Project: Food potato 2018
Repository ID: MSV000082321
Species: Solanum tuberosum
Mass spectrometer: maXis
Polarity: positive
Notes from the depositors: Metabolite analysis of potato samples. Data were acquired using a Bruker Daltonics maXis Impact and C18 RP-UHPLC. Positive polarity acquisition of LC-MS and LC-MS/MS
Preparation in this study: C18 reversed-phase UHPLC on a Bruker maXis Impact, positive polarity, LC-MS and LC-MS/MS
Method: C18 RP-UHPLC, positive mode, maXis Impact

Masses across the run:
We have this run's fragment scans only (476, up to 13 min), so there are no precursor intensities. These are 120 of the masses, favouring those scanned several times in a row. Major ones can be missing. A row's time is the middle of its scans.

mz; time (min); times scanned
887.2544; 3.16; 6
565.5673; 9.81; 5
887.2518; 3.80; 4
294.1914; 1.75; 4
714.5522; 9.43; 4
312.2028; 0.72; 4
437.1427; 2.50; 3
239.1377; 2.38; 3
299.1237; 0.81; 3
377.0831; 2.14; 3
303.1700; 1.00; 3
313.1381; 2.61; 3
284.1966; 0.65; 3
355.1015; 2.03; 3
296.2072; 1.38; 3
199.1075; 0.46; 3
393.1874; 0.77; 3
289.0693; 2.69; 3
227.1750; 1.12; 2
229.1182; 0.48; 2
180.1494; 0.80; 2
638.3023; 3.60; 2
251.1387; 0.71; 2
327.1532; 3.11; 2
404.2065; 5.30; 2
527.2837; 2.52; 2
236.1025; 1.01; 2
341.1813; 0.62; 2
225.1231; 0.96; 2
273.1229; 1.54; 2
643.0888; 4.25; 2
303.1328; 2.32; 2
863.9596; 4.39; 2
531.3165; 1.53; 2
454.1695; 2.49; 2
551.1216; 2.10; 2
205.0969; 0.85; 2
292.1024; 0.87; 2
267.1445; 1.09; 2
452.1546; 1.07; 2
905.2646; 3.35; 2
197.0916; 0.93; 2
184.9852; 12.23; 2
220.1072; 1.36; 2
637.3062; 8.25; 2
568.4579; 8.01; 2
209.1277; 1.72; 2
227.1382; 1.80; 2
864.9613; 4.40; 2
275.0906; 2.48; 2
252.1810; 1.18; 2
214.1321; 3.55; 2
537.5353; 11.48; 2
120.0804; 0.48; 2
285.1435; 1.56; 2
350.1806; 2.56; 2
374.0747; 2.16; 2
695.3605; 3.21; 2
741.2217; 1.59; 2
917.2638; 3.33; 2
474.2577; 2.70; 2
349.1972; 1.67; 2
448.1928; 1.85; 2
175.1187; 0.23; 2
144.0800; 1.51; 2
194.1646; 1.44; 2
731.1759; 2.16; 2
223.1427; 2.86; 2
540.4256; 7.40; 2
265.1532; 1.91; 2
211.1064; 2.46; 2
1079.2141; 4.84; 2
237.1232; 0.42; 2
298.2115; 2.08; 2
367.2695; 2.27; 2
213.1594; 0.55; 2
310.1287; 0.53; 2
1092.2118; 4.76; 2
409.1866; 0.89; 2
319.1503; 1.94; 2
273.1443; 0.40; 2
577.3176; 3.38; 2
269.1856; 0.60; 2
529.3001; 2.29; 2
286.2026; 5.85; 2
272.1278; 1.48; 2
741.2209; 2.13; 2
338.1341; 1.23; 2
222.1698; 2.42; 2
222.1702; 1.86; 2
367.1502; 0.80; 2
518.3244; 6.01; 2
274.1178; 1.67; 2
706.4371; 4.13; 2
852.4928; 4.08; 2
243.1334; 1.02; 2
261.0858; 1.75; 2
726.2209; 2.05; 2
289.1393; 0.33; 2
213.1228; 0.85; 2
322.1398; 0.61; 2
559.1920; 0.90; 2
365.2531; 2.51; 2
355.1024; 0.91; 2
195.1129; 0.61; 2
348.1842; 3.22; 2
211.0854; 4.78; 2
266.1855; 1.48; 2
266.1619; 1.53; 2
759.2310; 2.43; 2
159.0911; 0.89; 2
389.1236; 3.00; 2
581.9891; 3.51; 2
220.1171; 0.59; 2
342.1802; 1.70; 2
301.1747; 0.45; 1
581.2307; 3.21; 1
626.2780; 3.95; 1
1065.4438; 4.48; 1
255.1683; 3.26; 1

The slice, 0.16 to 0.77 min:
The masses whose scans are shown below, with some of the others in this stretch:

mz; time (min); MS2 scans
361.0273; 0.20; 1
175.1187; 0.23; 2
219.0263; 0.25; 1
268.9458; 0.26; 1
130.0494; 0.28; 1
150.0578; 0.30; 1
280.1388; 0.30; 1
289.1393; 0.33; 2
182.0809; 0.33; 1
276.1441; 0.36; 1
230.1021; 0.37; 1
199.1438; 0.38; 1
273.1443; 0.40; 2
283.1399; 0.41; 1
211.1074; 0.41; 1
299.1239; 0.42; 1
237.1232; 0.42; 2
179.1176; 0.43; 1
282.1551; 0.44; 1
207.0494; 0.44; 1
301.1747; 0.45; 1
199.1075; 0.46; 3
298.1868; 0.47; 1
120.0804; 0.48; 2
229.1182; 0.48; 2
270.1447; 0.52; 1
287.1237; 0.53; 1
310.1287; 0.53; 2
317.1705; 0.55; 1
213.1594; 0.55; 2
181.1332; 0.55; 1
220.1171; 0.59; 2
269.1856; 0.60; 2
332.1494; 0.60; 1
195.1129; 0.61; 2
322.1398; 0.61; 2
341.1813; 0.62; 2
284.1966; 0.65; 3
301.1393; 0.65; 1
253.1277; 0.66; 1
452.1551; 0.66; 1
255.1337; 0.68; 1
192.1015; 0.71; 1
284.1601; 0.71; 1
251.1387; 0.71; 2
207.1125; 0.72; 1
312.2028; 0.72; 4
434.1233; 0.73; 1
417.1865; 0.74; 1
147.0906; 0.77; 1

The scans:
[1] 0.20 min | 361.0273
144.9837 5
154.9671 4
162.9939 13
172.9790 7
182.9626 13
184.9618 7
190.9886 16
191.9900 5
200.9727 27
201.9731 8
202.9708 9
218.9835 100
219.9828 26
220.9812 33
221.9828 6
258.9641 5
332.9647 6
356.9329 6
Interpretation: Likely inorganic or metal-containing ion. Confidence 0.80.

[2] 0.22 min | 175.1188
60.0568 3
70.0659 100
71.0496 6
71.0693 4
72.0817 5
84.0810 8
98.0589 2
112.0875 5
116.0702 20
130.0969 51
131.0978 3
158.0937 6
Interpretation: Likely Arginine, NC(N)=NCCCC(N)C(=O)O (C6H14N4O2, [M+H]+). Confidence 0.85.
Peak formulas, by exact mass: 70.0659: C4H8N+ | 71.0496: C4H7O+ | 72.0817: C4H10N+ | 84.0810: C5H10N+ (CH5N3O2 lost) | 112.0875: C5H10N3+ (CH5NO2 lost) | 116.0702: C5H10NO2+ (*CCCC(N)C(=O)O) | 130.0969: C5H12N3O+ (CH3NO lost)
Possible structures for C6H14N4O2 [M+H]+ (probability): Arginine, NC(N)=NCCCC(N)C(=O)O 0.85 | other 0.15

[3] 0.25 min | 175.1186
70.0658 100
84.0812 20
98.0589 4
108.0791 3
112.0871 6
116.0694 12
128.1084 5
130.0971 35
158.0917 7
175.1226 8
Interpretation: Likely Arginine, NC(N)=NCCCC(N)C(=O)O (C6H14N4O2, [M+H]+). Confidence 0.84.
Peak formulas, by exact mass: 70.0658: C4H8N+ | 84.0812: C5H10N+ (CH5N3O2 lost) | 98.0589: C5H8NO+ (CH7N3O lost) | 112.0871: C5H10N3+ (CH5NO2 lost) | 116.0694: C5H10NO2+ (*CCCC(N)C(=O)O) | 130.0971: C5H12N3O+ (CH3NO lost) | 158.0917: C6H12N3O2+ (NH3 lost)
Possible structures for C6H14N4O2 [M+H]+ (probability): Arginine, NC(N)=NCCCC(N)C(=O)O 0.84 | other 0.16

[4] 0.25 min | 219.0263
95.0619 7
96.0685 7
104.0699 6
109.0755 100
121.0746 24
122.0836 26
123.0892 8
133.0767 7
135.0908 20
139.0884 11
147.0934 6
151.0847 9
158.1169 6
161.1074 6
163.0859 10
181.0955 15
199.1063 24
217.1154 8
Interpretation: Not annotated.

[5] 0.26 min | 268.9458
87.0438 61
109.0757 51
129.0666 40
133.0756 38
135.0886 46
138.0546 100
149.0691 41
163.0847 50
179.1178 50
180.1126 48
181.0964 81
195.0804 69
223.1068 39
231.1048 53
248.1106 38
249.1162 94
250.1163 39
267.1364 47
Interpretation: Unknown.

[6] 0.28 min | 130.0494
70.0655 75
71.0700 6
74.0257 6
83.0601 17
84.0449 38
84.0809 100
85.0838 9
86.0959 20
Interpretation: Best ion formula, uncertain: C5H8NO3+. Some main peaks are unassigned, so the spectrum may be mixed.

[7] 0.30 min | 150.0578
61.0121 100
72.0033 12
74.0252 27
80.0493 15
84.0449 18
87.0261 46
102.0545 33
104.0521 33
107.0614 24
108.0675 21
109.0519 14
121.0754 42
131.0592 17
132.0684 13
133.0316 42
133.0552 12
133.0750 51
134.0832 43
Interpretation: Ion formula C5H12NO2S+; adduct and structure open.

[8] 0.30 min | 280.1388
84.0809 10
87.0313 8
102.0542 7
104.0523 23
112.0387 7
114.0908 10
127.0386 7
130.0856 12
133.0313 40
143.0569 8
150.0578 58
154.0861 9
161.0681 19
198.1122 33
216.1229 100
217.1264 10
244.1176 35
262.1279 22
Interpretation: Best ion formula, uncertain: C11H22NO7+. Confidence 0.50.
Peak formulas, by exact mass: 84.0809: C5H10N+ | 102.0542: C4H8NO2+ | 112.0387: C5H6NO2+ | 114.0908: C6H12NO+ | 127.0386: C6H7O3+ | 130.0856: C6H12NO2+ | 154.0861: C8H12NO2+ | 198.1122: C10H16NO3+ | 216.1229: C10H18NO4+ (CH2O2 + H2O lost) | 244.1176: C11H18NO5+ (2 H2O lost) | 262.1279: C11H20NO6+ (H2O lost)
Possible structures for C11H21NO7 [M+H]+ (probability): CC(C)C(NCC(=O)C(O)C(O)C(O)CO)C(=O)O 0.06 | N-(1-Deoxy-1-fructosyl)valine, CC(C)C(NCC1(O)OC(CO)C(O)C1O)C(=O)O 0.05 | N-(1-deoxy-fructopyranos-1-yl)-valine betaine, CC(C)C(NCC1(O)OCC(O)C(O)C1O)C(=O)O 0.03 | other 0.86

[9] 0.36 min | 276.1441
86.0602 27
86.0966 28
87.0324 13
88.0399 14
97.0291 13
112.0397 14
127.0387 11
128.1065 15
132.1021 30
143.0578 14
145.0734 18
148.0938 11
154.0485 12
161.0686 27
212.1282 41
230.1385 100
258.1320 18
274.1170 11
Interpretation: Best ion formula, uncertain: C12H22NO6+. Confidence 0.70.
Peak formulas, by exact mass: 86.0602: C4H8NO+ | 86.0966: C5H12N+ | 88.0399: C3H6NO2+ | 97.0291: C5H5O2+ | 112.0397: C5H6NO2+ | 127.0387: C6H7O3+ | 128.1065: C7H14NO+ | 132.1021: C6H14NO2+ | 212.1282: C11H18NO3+ (CH2O2 + H2O lost) | 230.1385: C11H20NO4+ (CH2O2 lost) | 258.1320: C12H20NO5+ (H2O lost)

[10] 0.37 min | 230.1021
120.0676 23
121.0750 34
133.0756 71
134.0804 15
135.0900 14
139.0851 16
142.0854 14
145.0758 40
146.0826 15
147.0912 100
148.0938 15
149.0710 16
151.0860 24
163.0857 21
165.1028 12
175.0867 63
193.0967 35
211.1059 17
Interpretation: Not annotated.

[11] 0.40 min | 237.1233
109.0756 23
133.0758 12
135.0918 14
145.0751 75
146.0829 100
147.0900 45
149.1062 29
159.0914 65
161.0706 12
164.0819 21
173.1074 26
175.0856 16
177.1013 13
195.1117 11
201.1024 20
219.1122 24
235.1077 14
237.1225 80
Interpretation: Likely formula C12H16N2O3 ([M+H]+, ion C12H17N2O3+). Confidence 0.77.
Peak formulas, by exact mass: 109.0756: C6H9N2+ | 133.0758: C8H9N2+ | 135.0918: C8H11N2+ | 145.0751: C9H9N2+ (C3H8O3 lost) | 147.0900: C9H11N2+ (C3H6O3 lost) | 149.1062: C9H13N2+ (C3H4O3 lost) | 159.0914: C10H11N2+ (C2H6O3 lost) | 161.0706: C9H9N2O+ (C3H8O2 lost) | 173.1074: C11H13N2+ (CH2O2 + H2O lost) | 175.0856: C10H11N2O+ (C2H6O2 lost) | 177.1013: C10H13N2O+ (C2H4O2 lost) | 195.1117: C10H15N2O2+ (C2H2O lost) | 201.1024: C12H13N2O+ (2 H2O lost) | 219.1122: C12H15N2O2+ (H2O lost) | 237.1225: C12H17N2O3+ (precursor)

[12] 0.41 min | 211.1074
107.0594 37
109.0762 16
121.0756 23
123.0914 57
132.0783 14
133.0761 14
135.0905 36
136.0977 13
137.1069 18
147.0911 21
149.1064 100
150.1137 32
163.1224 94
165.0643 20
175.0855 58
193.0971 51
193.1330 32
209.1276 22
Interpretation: Likely formula C10H14N2O3 ([M+H]+, ion C10H15N2O3+). Confidence 0.86.
Peak formulas, by exact mass: 107.0594: C6H7N2+ | 109.0762: C6H9N2+ | 121.0756: C7H9N2+ (C3H6O3 lost) | 123.0914: C7H11N2+ (C3H4O3 lost) | 133.0761: C8H9N2+ (C2H6O3 lost) | 135.0905: C8H11N2+ (C2H4O3 lost) | 137.1069: C8H13N2+ (C2H2O3 lost) | 147.0911: C9H11N2+ (CH2O2 + H2O lost) | 149.1064: C9H13N2+ (CH2O3 lost) | 165.0643: C8H9N2O2+ (C2H6O lost) | 175.0855: C10H11N2O+ (2 H2O lost) | 193.0971: C10H13N2O2+ (H2O lost)

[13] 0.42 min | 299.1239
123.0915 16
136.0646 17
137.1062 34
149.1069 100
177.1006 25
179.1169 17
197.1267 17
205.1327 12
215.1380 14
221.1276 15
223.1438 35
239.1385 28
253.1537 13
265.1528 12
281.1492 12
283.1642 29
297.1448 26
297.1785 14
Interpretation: Best ion formula, uncertain: C13H19N2O6+. A better scan would help confirm this. Confidence 0.77.
Peak formulas, by exact mass: 123.0915: C7H11N2+ | 137.1062: C8H13N2+ | 149.1069: C9H13N2+ | 177.1006: C10H13N2O+ | 179.1169: C10H15N2O+ | 197.1267: C10H17N2O2+ | 215.1380: C10H19N2O3+ (C3O3 lost) | 221.1276: C12H17N2O2+ (CH2O4 lost)

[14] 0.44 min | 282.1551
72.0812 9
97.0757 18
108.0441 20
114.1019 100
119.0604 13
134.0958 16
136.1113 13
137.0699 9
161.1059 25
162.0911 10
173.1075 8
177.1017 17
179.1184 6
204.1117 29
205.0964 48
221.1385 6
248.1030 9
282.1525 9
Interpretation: Small ions: 134.0958 C9H12N+, 97.0757 C5H9N2+, 72.0812 C4H10N+. Formula candidates: C12H20N5O3+, score 0.20.

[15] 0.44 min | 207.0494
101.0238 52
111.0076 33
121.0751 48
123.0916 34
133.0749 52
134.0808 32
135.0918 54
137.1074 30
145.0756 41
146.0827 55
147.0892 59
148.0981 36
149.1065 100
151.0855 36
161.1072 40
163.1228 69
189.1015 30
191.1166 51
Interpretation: No annotation.

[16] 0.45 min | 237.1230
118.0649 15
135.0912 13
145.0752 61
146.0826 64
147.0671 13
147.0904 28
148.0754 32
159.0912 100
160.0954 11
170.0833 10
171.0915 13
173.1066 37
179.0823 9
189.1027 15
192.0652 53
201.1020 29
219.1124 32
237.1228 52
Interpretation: Likely formula C12H16N2O3 ([M+H]+, ion C12H17N2O3+). Confidence 0.80.
Peak formulas, by exact mass: 118.0649: C8H8N+ | 135.0912: C8H11N2+ | 145.0752: C9H9N2+ (C3H8O3 lost) | 147.0904: C9H11N2+ (C3H6O3 lost) | 148.0754: C9H10NO+ (C3H7NO2 lost) | 159.0912: C10H11N2+ (C2H6O3 lost) | 171.0915: C11H11N2+ | 173.1066: C11H13N2+ (CH2O2 + H2O lost) | 179.0823: C9H11N2O2+ (C3H6O lost) | 189.1027: C11H13N2O+ (CH4O2 lost) | 192.0652: C10H10NO3+ (C2H7N lost) | 201.1020: C12H13N2O+ (2 H2O lost) | 219.1124: C12H15N2O2+ (H2O lost) | 237.1228: C12H17N2O3+ (precursor)

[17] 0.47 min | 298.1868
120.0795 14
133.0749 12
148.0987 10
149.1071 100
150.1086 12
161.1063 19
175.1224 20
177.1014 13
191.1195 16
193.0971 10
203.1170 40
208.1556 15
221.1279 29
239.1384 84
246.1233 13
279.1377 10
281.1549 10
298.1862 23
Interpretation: Best ion formula, uncertain: C13H24N5O3+. Confidence 0.51.
Peak formulas, by exact mass: 120.0795: C8H10N+ | 133.0749: C8H9N2+ | 149.1071: C9H13N2+ | 161.1063: C10H13N2+ | 175.1224: C11H15N2+ | 177.1014: C10H13N2O+ | 193.0971: C10H13N2O2+ | 203.1170: C12H15N2O+ | 208.1556: C10H18N5+ (C3H6O3 lost) | 221.1279: C12H17N2O2+ (CH7N3O lost) | 239.1384: C12H19N2O3+ (CH5N3 lost) | 298.1862: C13H24N5O3+ (precursor)

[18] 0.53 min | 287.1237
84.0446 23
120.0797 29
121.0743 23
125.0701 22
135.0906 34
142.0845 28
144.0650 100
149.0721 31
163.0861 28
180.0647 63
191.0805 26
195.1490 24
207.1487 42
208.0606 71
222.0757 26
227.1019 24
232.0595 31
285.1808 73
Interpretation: Possibly a dimer of the ion at 144.0650. Neutral losses: C2H4O2 to 227.1019, C6H10O5 to 125.0701, C8H13NO5 to 84.0446. Small ions: 144.0650 C6H10NO3+, 84.0446 C4H6NO+. Possible markers: 84.0446 (glutamate or glutamine fragment).

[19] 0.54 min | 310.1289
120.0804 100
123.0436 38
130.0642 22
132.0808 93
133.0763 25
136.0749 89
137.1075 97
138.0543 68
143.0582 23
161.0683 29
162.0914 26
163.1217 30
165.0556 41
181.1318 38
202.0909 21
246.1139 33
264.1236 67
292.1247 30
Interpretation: Ion formula C15H20NO6+; adduct and structure open. A better scan would help confirm this. Confidence 0.96.
Peak formulas, by exact mass: 120.0804: C8H10N+ | 123.0436: C7H7O2+ | 130.0642: C9H8N+ | 132.0808: C9H10N+ | 136.0749: C8H10NO+ | 138.0543: C7H8NO2+ | 162.0914: C10H12NO+ | 246.1139: C14H16NO3+ (CH2O2 + H2O lost) | 264.1236: C14H18NO4+ (CH2O2 lost)
Possible structures for C15H21NO7 [M+H-H2O]+ (probability): O=CC(NC(Cc1ccccc1)C(=O)O)C(O)C(O)C(O)CO 0.25 | other 0.75

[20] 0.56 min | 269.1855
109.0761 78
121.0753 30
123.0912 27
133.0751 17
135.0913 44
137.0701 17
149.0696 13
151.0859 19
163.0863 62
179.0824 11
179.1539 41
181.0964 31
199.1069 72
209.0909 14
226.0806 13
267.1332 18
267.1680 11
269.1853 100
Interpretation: Small ions: 123.0912 C7H11N2+, 109.0761 C6H9N2+. Formula candidates: C14H25N2O3+, score 0.17.

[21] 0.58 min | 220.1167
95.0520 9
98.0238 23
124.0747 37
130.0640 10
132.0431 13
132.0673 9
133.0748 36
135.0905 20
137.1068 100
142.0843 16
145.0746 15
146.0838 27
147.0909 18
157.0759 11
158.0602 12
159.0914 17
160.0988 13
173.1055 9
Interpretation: Ion formula C9H18NO5+; adduct and structure open. Some main peaks are unassigned, so the spectrum may be mixed.

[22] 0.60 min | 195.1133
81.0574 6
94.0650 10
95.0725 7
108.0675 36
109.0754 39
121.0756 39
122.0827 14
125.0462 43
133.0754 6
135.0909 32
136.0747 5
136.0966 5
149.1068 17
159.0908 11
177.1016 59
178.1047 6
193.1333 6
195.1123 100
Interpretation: Likely formula C10H14N2O2 ([M+H]+, ion C10H15N2O2+). Confidence 0.88.
Peak formulas, by exact mass: 94.0650: C6H8N+ | 109.0754: C6H9N2+ (C4H6O2 lost) | 121.0756: C7H9N2+ (C3H6O2 lost) | 133.0754: C8H9N2+ (C2H6O2 lost) | 135.0909: C8H11N2+ (C2H4O2 lost) | 136.0747: C8H10NO+ (C2H5NO lost) | 149.1068: C9H13N2+ (CH2O2 lost) | 159.0908: C10H11N2+ (2 H2O lost) | 177.1016: C10H13N2O+ (H2O lost) | 195.1123: C10H15N2O2+ (precursor)

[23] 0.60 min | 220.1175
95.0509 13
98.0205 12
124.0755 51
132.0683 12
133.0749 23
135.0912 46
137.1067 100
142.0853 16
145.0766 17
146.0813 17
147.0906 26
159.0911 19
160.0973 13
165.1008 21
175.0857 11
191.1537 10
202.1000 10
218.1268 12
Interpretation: Ion formula C9H18NO5+; adduct and structure open. Some main peaks are unassigned, so the spectrum may be mixed.

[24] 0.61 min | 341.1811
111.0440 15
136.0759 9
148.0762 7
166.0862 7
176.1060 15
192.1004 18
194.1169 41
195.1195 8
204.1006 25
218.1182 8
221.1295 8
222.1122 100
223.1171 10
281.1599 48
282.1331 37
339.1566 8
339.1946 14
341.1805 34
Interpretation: Neutral losses: C2H4O2 to 281.1599. Formula candidates: C15H25N4O5+, score 0.10.

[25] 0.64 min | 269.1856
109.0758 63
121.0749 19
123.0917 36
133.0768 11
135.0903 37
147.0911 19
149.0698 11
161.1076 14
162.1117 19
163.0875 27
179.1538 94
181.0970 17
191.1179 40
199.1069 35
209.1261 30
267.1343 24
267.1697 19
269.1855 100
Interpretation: Formula candidates: C14H25N2O3+, score 0.86. Top candidate: [M+H]+ of C14H24N2O3. If C14H25N2O3+: peaks explained: 209.1261 C11H17N2O2+, 199.1069 C9H15N2O3+, 191.1179 C11H15N2O+, 181.0970 C9H13N2O2+, 179.1538 C11H19N2+, 162.1117 C7H16NO3+, 147.0911 C9H11N2+, 135.0903 C8H11N2+, 133.0768 C8H9N2+, 123.0917 C7H11N2+, 121.0749 C7H9N2+, 109.0758 C6H9N2+.

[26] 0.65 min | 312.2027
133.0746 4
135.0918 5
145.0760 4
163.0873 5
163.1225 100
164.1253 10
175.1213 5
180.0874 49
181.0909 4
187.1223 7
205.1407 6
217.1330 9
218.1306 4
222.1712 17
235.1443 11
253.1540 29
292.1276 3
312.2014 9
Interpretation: Unknown.

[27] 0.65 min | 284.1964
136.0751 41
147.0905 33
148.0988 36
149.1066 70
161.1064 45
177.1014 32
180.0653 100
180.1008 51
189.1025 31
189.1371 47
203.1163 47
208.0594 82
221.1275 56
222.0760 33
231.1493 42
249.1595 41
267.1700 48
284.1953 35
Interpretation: Best ion formula, uncertain: C14H26N3O3+. Confidence 0.56.
Peak formulas, by exact mass: 136.0751: C8H10NO+ | 147.0905: C9H11N2+ | 149.1066: C9H13N2+ | 180.1008: C10H14NO2+ | 189.1025: C11H13N2O+ | 189.1371: C12H17N2+ | 203.1163: C12H15N2O+ | 221.1275: C12H17N2O2+ | 231.1493: C14H19N2O+ (2 H2O + NH3 lost) | 249.1595: C14H21N2O2+ (H2O + NH3 lost) | 267.1700: C14H23N2O3+ (NH3 lost) | 284.1953: C14H26N3O3+ (precursor)

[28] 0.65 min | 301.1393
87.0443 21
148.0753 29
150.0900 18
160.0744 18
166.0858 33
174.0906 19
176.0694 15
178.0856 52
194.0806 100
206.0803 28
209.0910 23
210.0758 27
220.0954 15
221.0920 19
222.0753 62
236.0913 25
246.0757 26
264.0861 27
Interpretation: Ion formula C13H21N2O6+; adduct and structure open. A better scan would help confirm this. Confidence 0.91.
Peak formulas, by exact mass: 87.0443: C4H7O2+ | 148.0753: C9H10NO+ | 150.0900: C9H12NO+ | 160.0744: C10H10NO+ | 166.0858: C9H12NO2+ | 174.0906: C11H12NO+ | 176.0694: C10H10NO2+ | 178.0856: C10H12NO2+ | 194.0806: C10H12NO3+ | 206.0803: C11H12NO3+ | 209.0910: C10H13N2O3+ (C3H8O3 lost) | 210.0758: C10H12NO4+ (C3H9NO2 lost) | 220.0954: C12H14NO3+ | 221.0920: C11H13N2O3+ | 222.0753: C11H12NO4+ | 236.0913: C12H14NO4+

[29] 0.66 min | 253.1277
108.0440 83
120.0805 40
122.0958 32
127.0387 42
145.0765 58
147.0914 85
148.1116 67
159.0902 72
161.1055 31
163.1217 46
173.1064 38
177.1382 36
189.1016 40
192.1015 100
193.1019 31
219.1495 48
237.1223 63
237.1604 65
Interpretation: Likely formula C11H16N4O3 ([M+H]+, ion C11H17N4O3+). A better scan would help confirm this. Confidence 0.74.
Peak formulas, by exact mass: 108.0440: C6H6NO+ | 120.0805: C8H10N+ | 122.0958: C8H12N+ | 127.0387: C6H7O3+ | 145.0765: C9H9N2+ | 147.0914: C9H11N2+ | 148.1116: C10H14N+ | 159.0902: C10H11N2+ (CH6N2O3 lost) | 161.1055: C10H13N2+ (CH4N2O3 lost) | 163.1217: C10H15N2+ (CH2N2O3 lost)

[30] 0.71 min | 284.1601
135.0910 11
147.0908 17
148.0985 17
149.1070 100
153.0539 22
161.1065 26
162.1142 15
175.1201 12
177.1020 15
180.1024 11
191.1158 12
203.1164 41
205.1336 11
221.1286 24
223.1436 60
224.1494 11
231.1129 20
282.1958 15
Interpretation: Best ion formula, uncertain: C13H22N3O4+. A better scan would help confirm this. Confidence 0.87.
Peak formulas, by exact mass: 135.0910: C8H11N2+ | 147.0908: C9H11N2+ | 149.1070: C9H13N2+ | 153.0539: C8H9O3+ | 161.1065: C10H13N2+ | 177.1020: C10H13N2O+ | 180.1024: C10H14NO2+ | 191.1158: C11H15N2O+ (C2H7NO3 lost) | 203.1164: C12H15N2O+ | 205.1336: C12H17N2O+ (CH5NO3 lost) | 221.1286: C12H17N2O2+ (CH5NO2 lost) | 223.1436: C12H19N2O2+ (CH3NO2 lost) | 231.1129: C13H15N2O2+ (2 H2O + NH3 lost)

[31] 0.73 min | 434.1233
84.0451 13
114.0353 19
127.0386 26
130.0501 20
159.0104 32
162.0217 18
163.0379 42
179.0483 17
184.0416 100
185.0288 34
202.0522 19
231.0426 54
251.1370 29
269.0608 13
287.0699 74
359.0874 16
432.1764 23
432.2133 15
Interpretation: Likely formula C16H23N3O9S ([M+H]+, ion C16H24N3O9S+). Confidence 0.73. Class: Carboxylic acids and derivatives.
Peak formulas, by exact mass: 84.0451: C4H6NO+ | 114.0353: C5H8NS+ | 127.0386: C6H7O3+ | 130.0501: C5H8NO3+ | 159.0104: C6H7O3S+ | 162.0217: C5H8NO3S+ | 163.0379: C9H7O3+ | 184.0416: C8H10NO2S+ | 185.0288: C4H9O8+ | 202.0522: C8H12NO3S+ | 231.0426: C8H11N2O4S+ | 251.1370: C13H19N2O3+ | 269.0608: C7H13N2O9+ | 287.0699: C11H15N2O5S+ | 359.0874: C14H19N2O7S+ (C2H5NO2 lost)

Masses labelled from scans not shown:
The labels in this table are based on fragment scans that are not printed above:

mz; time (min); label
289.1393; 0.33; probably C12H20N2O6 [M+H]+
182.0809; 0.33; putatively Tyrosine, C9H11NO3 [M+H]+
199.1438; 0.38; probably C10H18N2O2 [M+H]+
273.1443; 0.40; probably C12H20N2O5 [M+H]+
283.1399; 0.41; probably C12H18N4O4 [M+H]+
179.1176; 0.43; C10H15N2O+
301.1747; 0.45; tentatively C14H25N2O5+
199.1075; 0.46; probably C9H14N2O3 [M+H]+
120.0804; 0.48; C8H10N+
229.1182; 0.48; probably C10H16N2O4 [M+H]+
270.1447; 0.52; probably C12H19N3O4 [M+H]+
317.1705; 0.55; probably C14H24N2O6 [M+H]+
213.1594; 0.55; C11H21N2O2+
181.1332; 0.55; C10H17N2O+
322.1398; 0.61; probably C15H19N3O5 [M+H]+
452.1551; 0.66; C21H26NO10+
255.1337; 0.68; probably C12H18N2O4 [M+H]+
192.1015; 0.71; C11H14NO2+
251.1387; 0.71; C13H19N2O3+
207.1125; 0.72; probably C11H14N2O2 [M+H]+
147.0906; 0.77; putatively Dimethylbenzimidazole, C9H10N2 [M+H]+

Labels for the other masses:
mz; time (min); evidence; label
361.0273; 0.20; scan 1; probably an inorganic or metal-containing ion
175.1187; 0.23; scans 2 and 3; likely Arginine, C6H14N4O2 [M+H]+
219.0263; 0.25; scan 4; unknown
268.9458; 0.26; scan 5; unknown
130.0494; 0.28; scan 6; tentatively C5H8NO3+ (the spectrum may be mixed)
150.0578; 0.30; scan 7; probably C5H12NO2S+
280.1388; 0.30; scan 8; tentatively C11H22NO7+
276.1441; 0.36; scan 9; tentatively C12H22NO6+
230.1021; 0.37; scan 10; unknown
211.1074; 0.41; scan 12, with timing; probably [M+H-H2O]+ of the molecule that gives 229.1182 (C10H16N2O4)
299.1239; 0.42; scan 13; tentatively C13H19N2O6+
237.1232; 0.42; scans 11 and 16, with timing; probably [M+H-2H2O]+ of the molecule that gives 273.1443 (C12H20N2O5)
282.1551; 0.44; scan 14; unknown
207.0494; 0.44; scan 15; unknown
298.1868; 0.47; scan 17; tentatively C13H24N5O3+
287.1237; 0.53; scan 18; unknown
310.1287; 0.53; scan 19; probably C15H20NO6+
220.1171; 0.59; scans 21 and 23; probably C9H18NO5+ (the spectrum may be mixed)
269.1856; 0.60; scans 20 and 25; unknown
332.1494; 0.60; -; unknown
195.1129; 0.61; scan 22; probably C10H14N2O2 [M+H]+
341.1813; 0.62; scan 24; unknown
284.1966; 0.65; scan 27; tentatively C14H26N3O3+
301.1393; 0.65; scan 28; probably C13H21N2O6+
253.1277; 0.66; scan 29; probably C11H16N4O3 [M+H]+
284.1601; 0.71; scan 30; tentatively C13H22N3O4+
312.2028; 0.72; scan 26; unknown
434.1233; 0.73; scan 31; probably C16H23N3O9S [M+H]+
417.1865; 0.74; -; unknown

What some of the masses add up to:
- At 0.40 min, 2 masses probably come from one molecule, C12H20N2O5: 273.1443 [M+H]+ and 237.1232 [M+H-2H2O]+.
- At 0.48 min, 2 masses probably come from one molecule, C10H16N2O4: 229.1182 [M+H]+ and 211.1074 [M+H-H2O]+.